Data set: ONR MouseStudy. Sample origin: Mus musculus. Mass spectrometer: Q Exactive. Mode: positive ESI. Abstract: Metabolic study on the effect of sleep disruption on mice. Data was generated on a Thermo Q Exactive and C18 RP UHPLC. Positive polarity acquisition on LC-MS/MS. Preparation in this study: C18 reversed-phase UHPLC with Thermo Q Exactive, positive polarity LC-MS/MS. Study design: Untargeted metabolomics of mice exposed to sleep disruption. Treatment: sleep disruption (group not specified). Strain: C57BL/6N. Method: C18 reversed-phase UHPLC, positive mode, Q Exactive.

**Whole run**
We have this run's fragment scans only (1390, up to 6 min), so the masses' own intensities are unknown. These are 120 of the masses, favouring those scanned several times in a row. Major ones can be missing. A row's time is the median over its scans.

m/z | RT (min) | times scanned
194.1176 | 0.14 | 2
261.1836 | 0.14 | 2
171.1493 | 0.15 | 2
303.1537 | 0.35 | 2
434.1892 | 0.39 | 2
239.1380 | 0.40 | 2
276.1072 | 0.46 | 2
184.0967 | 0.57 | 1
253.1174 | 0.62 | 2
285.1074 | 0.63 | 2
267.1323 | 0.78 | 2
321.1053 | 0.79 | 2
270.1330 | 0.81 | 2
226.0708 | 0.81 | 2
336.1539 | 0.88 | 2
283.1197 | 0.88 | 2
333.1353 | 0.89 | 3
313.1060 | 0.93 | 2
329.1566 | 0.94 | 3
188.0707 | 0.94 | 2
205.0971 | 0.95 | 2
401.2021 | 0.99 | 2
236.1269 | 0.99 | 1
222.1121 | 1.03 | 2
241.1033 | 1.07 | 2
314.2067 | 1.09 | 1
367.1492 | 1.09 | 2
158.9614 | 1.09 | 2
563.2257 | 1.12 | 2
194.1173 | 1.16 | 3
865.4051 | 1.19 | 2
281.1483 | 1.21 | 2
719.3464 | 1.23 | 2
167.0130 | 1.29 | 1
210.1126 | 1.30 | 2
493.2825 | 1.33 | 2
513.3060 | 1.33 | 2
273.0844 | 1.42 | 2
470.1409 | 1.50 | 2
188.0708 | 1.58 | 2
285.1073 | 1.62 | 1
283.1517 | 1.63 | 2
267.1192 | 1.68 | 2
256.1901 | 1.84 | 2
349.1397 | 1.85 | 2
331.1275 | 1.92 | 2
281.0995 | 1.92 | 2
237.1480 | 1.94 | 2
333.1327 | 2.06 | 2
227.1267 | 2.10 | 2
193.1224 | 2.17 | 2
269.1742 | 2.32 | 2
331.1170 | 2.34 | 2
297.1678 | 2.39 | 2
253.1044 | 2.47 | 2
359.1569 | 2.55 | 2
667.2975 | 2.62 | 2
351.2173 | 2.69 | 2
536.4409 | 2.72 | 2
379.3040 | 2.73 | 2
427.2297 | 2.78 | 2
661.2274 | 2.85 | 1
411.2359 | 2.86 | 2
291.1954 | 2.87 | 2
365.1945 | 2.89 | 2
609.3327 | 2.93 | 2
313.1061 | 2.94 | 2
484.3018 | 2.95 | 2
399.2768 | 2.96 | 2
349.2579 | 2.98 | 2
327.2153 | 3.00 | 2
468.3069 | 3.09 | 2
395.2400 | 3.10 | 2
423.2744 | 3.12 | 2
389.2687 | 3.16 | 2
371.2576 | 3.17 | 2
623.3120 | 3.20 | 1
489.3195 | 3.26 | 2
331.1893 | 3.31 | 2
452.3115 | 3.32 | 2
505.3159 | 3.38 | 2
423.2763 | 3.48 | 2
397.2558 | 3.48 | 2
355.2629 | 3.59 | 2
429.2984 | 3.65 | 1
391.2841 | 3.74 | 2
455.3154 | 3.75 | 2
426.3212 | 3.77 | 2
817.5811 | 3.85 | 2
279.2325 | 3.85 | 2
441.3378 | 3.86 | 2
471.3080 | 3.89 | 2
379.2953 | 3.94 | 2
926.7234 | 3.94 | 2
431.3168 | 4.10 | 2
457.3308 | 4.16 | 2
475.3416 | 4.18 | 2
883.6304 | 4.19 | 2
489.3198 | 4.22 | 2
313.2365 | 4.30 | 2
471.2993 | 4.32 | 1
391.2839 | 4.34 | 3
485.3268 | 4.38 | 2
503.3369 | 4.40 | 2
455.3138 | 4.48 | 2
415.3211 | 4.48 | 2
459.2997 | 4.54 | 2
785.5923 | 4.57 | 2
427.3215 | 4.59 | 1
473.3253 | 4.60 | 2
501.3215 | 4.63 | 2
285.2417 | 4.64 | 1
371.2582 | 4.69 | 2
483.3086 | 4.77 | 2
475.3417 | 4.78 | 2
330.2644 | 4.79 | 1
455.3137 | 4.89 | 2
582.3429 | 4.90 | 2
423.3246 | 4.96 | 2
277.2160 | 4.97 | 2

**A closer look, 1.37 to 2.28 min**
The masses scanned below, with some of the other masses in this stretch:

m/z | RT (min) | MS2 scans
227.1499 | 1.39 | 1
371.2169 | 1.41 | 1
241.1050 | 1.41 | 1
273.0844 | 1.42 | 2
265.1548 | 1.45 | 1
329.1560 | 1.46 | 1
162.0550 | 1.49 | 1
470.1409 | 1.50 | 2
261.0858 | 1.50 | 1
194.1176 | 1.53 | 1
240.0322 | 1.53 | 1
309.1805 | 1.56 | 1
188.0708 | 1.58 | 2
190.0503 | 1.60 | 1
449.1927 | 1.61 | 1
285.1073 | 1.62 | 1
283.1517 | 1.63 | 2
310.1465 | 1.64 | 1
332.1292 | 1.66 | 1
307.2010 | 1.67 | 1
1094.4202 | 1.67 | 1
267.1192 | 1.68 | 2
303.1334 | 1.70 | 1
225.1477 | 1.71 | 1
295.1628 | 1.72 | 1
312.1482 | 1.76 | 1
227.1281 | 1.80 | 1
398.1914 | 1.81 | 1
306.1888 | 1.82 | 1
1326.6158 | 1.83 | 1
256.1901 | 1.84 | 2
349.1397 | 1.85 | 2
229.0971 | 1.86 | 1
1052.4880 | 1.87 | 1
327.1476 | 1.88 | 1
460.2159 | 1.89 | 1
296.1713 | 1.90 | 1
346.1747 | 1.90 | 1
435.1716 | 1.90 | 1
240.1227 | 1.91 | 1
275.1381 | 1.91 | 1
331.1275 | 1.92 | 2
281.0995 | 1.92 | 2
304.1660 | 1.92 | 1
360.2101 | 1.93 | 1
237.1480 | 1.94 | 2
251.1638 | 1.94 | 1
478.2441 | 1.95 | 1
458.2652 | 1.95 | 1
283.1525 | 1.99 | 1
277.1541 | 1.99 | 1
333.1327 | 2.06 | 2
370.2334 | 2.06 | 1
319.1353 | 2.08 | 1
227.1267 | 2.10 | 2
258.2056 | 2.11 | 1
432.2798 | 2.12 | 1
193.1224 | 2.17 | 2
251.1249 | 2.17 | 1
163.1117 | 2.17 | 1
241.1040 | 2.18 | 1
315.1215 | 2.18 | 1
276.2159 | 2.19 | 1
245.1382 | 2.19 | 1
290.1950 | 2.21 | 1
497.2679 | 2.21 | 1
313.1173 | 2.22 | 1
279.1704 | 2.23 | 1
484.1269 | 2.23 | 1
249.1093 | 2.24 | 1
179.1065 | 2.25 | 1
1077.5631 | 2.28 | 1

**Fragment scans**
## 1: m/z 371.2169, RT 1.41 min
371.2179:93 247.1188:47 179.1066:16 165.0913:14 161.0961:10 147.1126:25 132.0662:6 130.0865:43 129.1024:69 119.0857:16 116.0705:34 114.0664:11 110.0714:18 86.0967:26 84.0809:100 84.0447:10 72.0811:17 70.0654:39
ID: Formula candidates: C18H31N2O6+ 0.52. The first would be C18H30N2O6 as [M+H]+. If C18H31N2O6+: assigned ions: 247.1188 C11H19O6+, 130.0865 C6H12NO2+, 129.1024 C6H13N2O+, 84.0809 C5H10N+. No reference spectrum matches.

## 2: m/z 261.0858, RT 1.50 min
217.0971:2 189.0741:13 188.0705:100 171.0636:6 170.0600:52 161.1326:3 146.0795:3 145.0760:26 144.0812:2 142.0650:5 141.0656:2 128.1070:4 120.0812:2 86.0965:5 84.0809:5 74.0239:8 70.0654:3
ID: [M+H]+ of C13H12N2O4, probably O=C(O)C1Cc2c([nH]c3ccccc23)C(C(=O)O)N1.
Possible structures for C13H12N2O4 [M+H]+ (probability):
  O=C(O)C1Cc2c([nH]c3ccccc23)C(C(=O)O)N1 71%
  none of these 29%

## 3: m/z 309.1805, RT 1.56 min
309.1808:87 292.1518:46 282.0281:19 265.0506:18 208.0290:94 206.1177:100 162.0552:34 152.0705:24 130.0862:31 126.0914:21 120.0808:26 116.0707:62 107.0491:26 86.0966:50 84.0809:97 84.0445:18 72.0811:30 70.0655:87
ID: Ion formula C16H25N2O4+; adduct and structure open.

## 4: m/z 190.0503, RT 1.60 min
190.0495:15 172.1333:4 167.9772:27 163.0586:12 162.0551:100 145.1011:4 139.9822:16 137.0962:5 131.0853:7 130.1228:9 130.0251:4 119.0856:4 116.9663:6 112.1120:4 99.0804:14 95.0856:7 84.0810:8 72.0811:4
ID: Mass differences fit CO to 162.0551. Tentatively Kynurenic acid, O=C(O)c1cc(=O)c2ccccc2[nH]1 (C10H7NO3, [M+H]+). Likely class: Quinolines and derivatives.
Possible structures for C10H7NO3 [M+H]+ (probability):
  Kynurenic acid, O=C(O)c1cc(=O)c2ccccc2[nH]1 57%
  none of these 43%

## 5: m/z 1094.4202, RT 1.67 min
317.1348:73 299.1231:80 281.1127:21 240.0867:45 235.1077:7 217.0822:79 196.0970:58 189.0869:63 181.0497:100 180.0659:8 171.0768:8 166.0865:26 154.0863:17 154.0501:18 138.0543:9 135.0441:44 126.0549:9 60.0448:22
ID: Fragments with one fitting formula: 154.0501 C7H8NO3+, 60.0448 C2H6NO+. No confident formula. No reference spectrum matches.

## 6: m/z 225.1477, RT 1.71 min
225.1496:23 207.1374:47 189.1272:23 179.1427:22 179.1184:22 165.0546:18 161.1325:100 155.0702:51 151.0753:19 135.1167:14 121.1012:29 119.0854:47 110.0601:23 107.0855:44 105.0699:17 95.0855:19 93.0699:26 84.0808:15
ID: Assigned product ions: 207.1374 C13H19O2+, 161.1325 C12H17+, 155.0702 C8H11O3+, 119.0854 C9H11+, 107.0855 C8H11+, 93.0699 C7H9+. Formula only (level 4): ion C13H21O3+; adduct uncertain.

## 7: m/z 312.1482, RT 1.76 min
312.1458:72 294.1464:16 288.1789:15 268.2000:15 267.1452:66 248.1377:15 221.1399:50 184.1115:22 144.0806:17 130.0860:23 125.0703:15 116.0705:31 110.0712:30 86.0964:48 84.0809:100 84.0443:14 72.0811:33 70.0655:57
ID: Fragments with one fitting formula: 116.0705 C5H10NO2+, 86.0964 C5H12N+, 84.0809 C5H10N+, 72.0811 C4H10N+, 70.0655 C4H8N+. No confident formula. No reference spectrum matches.

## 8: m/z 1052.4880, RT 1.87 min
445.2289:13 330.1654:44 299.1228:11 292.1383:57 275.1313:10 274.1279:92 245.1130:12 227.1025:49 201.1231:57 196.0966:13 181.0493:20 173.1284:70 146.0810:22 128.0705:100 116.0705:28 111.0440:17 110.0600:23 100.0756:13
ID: Fragments with one fitting formula: 146.0810 C6H12NO3+, 116.0705 C5H10NO2+. No confident formula. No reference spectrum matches.

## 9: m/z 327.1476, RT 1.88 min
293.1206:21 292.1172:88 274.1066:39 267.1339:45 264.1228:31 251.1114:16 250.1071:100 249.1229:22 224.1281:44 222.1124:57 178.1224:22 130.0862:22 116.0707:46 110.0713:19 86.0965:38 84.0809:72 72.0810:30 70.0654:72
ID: Fragments with one fitting formula: 116.0707 C5H10NO2+, 86.0965 C5H12N+, 84.0809 C5H10N+, 72.0810 C4H10N+, 70.0654 C4H8N+. No confident formula. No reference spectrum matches.

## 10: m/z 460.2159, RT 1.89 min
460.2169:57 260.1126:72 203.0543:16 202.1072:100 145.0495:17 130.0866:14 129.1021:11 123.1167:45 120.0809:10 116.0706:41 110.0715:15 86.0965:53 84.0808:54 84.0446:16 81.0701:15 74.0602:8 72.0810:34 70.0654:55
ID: Tentative composition C21H34NO10+.

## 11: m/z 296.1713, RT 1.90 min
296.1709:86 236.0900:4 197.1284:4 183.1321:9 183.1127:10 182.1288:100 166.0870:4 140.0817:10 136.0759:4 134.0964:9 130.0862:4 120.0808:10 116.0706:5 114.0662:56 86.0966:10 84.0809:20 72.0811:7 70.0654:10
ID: Fragments with one fitting formula: 140.0817 C6H10N3O+, 86.0966 C5H12N+, 84.0809 C5H10N+, 72.0811 C4H10N+, 70.0654 C4H8N+. Formula candidates: C13H22N5O3+ 0.33. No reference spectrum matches.

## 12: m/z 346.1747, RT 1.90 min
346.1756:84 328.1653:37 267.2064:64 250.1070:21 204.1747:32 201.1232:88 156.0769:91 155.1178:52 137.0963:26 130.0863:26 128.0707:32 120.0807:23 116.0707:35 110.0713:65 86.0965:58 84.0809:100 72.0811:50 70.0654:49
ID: Mass differences fit H2O to 328.1653. Fragments with one fitting formula: 116.0707 C5H10NO2+, 86.0965 C5H12N+, 84.0809 C5H10N+, 72.0811 C4H10N+, 70.0654 C4H8N+. Formula candidates: C18H24N3O4+ 0.24. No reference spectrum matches.

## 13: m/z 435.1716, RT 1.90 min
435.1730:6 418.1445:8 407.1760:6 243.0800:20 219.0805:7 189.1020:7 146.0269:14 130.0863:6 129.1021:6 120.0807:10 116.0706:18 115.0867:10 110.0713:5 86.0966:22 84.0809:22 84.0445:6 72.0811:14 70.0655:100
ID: Fragments with one fitting formula: 116.0706 C5H10NO2+, 86.0966 C5H12N+, 84.0809 C5H10N+, 72.0811 C4H10N+, 70.0655 C4H8N+. Formula candidates: C28H23N2O3+ 0.23; C20H27N4O5S+ 0.13. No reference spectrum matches.

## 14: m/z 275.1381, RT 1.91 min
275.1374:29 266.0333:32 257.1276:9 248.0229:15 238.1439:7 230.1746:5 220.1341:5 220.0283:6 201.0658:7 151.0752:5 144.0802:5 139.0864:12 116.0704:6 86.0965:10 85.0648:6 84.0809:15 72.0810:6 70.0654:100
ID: Ion C15H19N2O3+, likely [M+H]+ of C15H18N2O3; structure open. A better scan would help confirm this.

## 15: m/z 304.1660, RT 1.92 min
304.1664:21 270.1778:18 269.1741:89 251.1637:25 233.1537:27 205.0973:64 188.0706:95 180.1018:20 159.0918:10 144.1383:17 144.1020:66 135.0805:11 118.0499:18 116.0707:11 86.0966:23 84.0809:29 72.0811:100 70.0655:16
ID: [M+H]+ of C16H21N3O3; probably Val-trp, CC(C)C(N)C(=O)NC(Cc1c[nH]c2ccccc12)C(=O)O or a near isomer. Likely class: Carboxylic acids and derivatives.

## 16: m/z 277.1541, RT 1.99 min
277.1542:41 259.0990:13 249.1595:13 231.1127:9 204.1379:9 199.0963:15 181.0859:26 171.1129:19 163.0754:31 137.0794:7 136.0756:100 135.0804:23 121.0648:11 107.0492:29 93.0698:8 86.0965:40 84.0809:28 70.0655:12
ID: Assigned product ions: 163.0754 C10H11O2+, 136.0756 C8H10NO+, 86.0965 C5H12N+. Ion C15H21N2O3+, likely [M+H]+ of C15H20N2O3; structure open. Likely class: Carboxylic acids and derivatives.
Possible structures for C15H20N2O3 [M+H]+ (probability):
  Cyclo(Tyr-Leu), CC(C)CC1NC(=O)C(Cc2ccc(O)cc2)NC1=O 11%
  CCC(C)C1NC(=O)C(Cc2ccc(O)cc2)NC1=O 4%
  none of these 85%

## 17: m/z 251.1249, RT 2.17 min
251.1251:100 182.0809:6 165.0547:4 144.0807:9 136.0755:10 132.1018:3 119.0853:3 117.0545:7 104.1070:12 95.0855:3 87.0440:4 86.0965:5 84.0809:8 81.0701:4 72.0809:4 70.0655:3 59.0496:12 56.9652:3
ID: Fragments with one fitting formula: 144.0807 C10H10N+, 117.0545 C5H9O3+, 104.1070 C5H14NO+, 84.0809 C5H10N+, 59.0496 C3H7O+. Formula candidates: C9H19N2O6+ 0.14. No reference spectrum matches.

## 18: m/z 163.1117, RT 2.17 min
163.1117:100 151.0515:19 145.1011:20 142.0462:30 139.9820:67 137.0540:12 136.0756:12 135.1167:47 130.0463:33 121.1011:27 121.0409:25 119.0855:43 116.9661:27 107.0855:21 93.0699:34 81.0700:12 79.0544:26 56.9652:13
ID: Mass differences fit H2O to 145.1011, CO to 135.1167. Peaks explained: 135.1167 C10H15+, 119.0855 C9H11+. Ion formula C11H15O+; adduct and structure open.

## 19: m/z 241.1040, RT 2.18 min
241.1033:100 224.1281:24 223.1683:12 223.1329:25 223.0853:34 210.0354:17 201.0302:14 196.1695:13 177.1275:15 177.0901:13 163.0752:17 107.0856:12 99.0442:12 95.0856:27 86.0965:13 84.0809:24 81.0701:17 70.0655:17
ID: Fragments with one fitting formula: 99.0442 C5H7O2+, 95.0856 C7H11+, 81.0701 C6H9+. No confident formula. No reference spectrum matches.

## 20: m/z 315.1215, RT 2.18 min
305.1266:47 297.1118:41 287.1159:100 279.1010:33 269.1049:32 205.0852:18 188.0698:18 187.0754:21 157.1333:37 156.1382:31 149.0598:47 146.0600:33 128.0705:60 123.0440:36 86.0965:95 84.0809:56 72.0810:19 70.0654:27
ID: Reads as calcium adduct ion (CaC12H23N2O5+).

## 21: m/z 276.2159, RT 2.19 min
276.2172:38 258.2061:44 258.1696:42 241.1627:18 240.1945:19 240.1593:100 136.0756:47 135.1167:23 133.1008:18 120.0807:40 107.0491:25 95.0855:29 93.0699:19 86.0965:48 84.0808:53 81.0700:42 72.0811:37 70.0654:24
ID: Mass differences fit H2O to 258.2061, 2 H2O to 240.1945. Tentative composition C14H30NO4+. A better scan would help confirm this.

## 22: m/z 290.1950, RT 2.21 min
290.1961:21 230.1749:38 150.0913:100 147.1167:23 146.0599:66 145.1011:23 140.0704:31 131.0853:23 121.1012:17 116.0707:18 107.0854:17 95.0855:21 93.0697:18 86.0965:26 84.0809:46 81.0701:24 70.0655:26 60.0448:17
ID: Mass differences fit C2H4O2 to 230.1749. Tentative composition C14H28NO5+. Another ion of the same compound would help confirm this.

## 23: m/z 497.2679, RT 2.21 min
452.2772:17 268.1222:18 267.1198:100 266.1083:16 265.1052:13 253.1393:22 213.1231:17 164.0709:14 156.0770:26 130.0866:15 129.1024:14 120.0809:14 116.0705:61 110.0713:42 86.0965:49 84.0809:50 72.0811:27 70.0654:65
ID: Fragments with one fitting formula: 116.0705 C5H10NO2+, 86.0965 C5H12N+, 84.0809 C5H10N+, 72.0811 C4H10N+, 70.0654 C4H8N+. No confident formula. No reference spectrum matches.

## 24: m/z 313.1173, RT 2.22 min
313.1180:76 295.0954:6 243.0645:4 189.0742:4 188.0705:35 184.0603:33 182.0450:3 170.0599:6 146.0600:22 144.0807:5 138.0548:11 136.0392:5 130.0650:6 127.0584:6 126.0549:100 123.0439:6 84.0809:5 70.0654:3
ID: Fragments: 188.0705 C11H10NO2+, 184.0603 C8H10NO4+, 126.0549 C6H8NO2+. Tentatively Calipyridone C, Cc1cc(O)cc(=O)n1C(Cc1c[nH]c2ccccc12)C(=O)O (C17H16N2O4, [M+H]+).
Possible structures for C17H16N2O4 [M+H]+ (probability):
  Calipyridone C, Cc1cc(O)cc(=O)n1C(Cc1c[nH]c2ccccc12)C(=O)O 51%
  2-(2,6-dihydroxyanilino)-3-(1H-indol-3-yl)propanoic acid, O=C(O)C(Cc1c[nH]c2ccccc12)Nc1c(O)cccc1O 3%
  none of these 46%

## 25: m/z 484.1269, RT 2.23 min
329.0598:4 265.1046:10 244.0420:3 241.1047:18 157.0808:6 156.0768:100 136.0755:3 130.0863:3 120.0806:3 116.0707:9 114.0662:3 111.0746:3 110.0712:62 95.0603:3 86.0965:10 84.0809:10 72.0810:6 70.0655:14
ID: Fragments with one fitting formula: 116.0707 C5H10NO2+, 86.0965 C5H12N+, 84.0809 C5H10N+, 72.0810 C4H10N+, 70.0655 C4H8N+. No confident formula. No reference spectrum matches.

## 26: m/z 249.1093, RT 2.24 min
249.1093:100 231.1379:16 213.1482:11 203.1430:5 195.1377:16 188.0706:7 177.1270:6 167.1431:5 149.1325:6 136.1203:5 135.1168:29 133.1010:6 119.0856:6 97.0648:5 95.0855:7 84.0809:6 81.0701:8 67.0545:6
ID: Fragments with one fitting formula: 135.1168 C10H15+, 119.0856 C9H11+, 95.0855 C7H11+, 84.0809 C5H10N+, 81.0701 C6H9+. No confident formula. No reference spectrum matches.

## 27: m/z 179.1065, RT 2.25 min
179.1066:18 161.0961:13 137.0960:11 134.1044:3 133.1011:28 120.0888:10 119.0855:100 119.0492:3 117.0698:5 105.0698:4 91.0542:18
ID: Mass differences fit H2O to 161.0961, C2H2O to 137.0960, C2H4O2 to 119.0855. Peaks explained: 161.0961 C11H13O+, 119.0855 C9H11+, 91.0542 C7H7+. Ion C11H15O2+, likely [M+H]+ of C11H14O2; structure open.

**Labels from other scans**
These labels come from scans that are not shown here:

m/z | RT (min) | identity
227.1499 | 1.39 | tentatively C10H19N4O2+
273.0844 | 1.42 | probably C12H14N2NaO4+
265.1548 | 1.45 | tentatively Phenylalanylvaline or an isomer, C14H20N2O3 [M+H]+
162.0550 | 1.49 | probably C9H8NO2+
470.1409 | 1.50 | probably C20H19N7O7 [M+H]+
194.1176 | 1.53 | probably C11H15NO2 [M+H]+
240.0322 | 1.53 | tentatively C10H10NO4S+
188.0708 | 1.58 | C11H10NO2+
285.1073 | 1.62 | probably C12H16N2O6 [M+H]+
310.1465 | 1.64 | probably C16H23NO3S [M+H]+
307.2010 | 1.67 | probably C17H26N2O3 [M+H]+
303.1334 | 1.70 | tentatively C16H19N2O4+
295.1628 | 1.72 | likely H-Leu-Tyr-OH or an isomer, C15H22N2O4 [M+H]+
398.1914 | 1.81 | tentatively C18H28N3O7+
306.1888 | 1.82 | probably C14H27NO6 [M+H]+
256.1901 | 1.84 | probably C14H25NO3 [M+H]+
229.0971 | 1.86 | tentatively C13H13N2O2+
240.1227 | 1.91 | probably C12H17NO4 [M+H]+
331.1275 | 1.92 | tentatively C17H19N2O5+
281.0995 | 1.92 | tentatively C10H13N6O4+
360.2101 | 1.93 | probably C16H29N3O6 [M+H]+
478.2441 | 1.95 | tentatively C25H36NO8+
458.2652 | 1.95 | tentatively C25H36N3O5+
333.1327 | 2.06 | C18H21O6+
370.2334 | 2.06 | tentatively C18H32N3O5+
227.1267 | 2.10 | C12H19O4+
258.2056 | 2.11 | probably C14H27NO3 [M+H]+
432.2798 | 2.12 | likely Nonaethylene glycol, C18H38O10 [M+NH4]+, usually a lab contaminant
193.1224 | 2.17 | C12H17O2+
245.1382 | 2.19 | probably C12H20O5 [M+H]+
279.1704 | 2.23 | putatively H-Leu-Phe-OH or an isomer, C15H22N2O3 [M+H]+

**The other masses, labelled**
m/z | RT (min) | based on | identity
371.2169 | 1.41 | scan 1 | no label
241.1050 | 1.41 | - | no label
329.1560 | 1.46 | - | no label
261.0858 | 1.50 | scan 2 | likely O=C(O)C1Cc2c([nH]c3ccccc23)C(C(=O)O)N1, C13H12N2O4 [M+H]+
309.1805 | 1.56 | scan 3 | C16H25N2O4+
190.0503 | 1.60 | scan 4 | tentatively Kynurenic acid, C10H7NO3 [M+H]+
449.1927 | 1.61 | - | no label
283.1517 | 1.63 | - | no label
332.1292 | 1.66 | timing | probably [M+Na]+ of the molecule that gives 310.1465 (C16H23NO3S)
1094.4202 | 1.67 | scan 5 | no label
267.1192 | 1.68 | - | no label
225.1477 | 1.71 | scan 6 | C13H21O3+
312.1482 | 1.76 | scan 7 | no label
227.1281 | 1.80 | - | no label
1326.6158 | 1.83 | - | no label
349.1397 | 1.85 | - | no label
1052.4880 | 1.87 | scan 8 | no label
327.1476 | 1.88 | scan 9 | no label
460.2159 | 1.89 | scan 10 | tentatively C21H34NO10+
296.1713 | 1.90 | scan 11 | no label
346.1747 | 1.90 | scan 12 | no label
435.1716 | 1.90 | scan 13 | no label
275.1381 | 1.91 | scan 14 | probably C15H18N2O3 [M+H]+
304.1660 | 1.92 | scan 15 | likely Val-trp or an isomer, C16H21N3O3 [M+H]+
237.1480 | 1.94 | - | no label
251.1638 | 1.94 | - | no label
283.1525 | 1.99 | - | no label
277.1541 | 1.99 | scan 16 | probably C15H20N2O3 [M+H]+
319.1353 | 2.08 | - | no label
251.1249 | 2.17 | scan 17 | no label
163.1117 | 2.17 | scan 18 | probably C11H15O+
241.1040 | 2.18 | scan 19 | no label
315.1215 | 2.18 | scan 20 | probably a calcium adduct ion
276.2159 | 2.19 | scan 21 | tentatively C14H30NO4+
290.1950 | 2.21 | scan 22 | tentatively C14H28NO5+
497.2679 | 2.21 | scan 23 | no label
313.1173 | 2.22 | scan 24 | tentatively Calipyridone C, C17H16N2O4 [M+H]+
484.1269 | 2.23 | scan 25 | no label
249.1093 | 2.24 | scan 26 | no label
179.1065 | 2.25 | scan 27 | probably C11H14O2 [M+H]+
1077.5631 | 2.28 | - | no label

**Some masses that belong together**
- At 1.64 min, 2 masses probably come from one molecule, C16H23NO3S: 310.1465 [M+H]+ and 332.1292 [M+Na]+.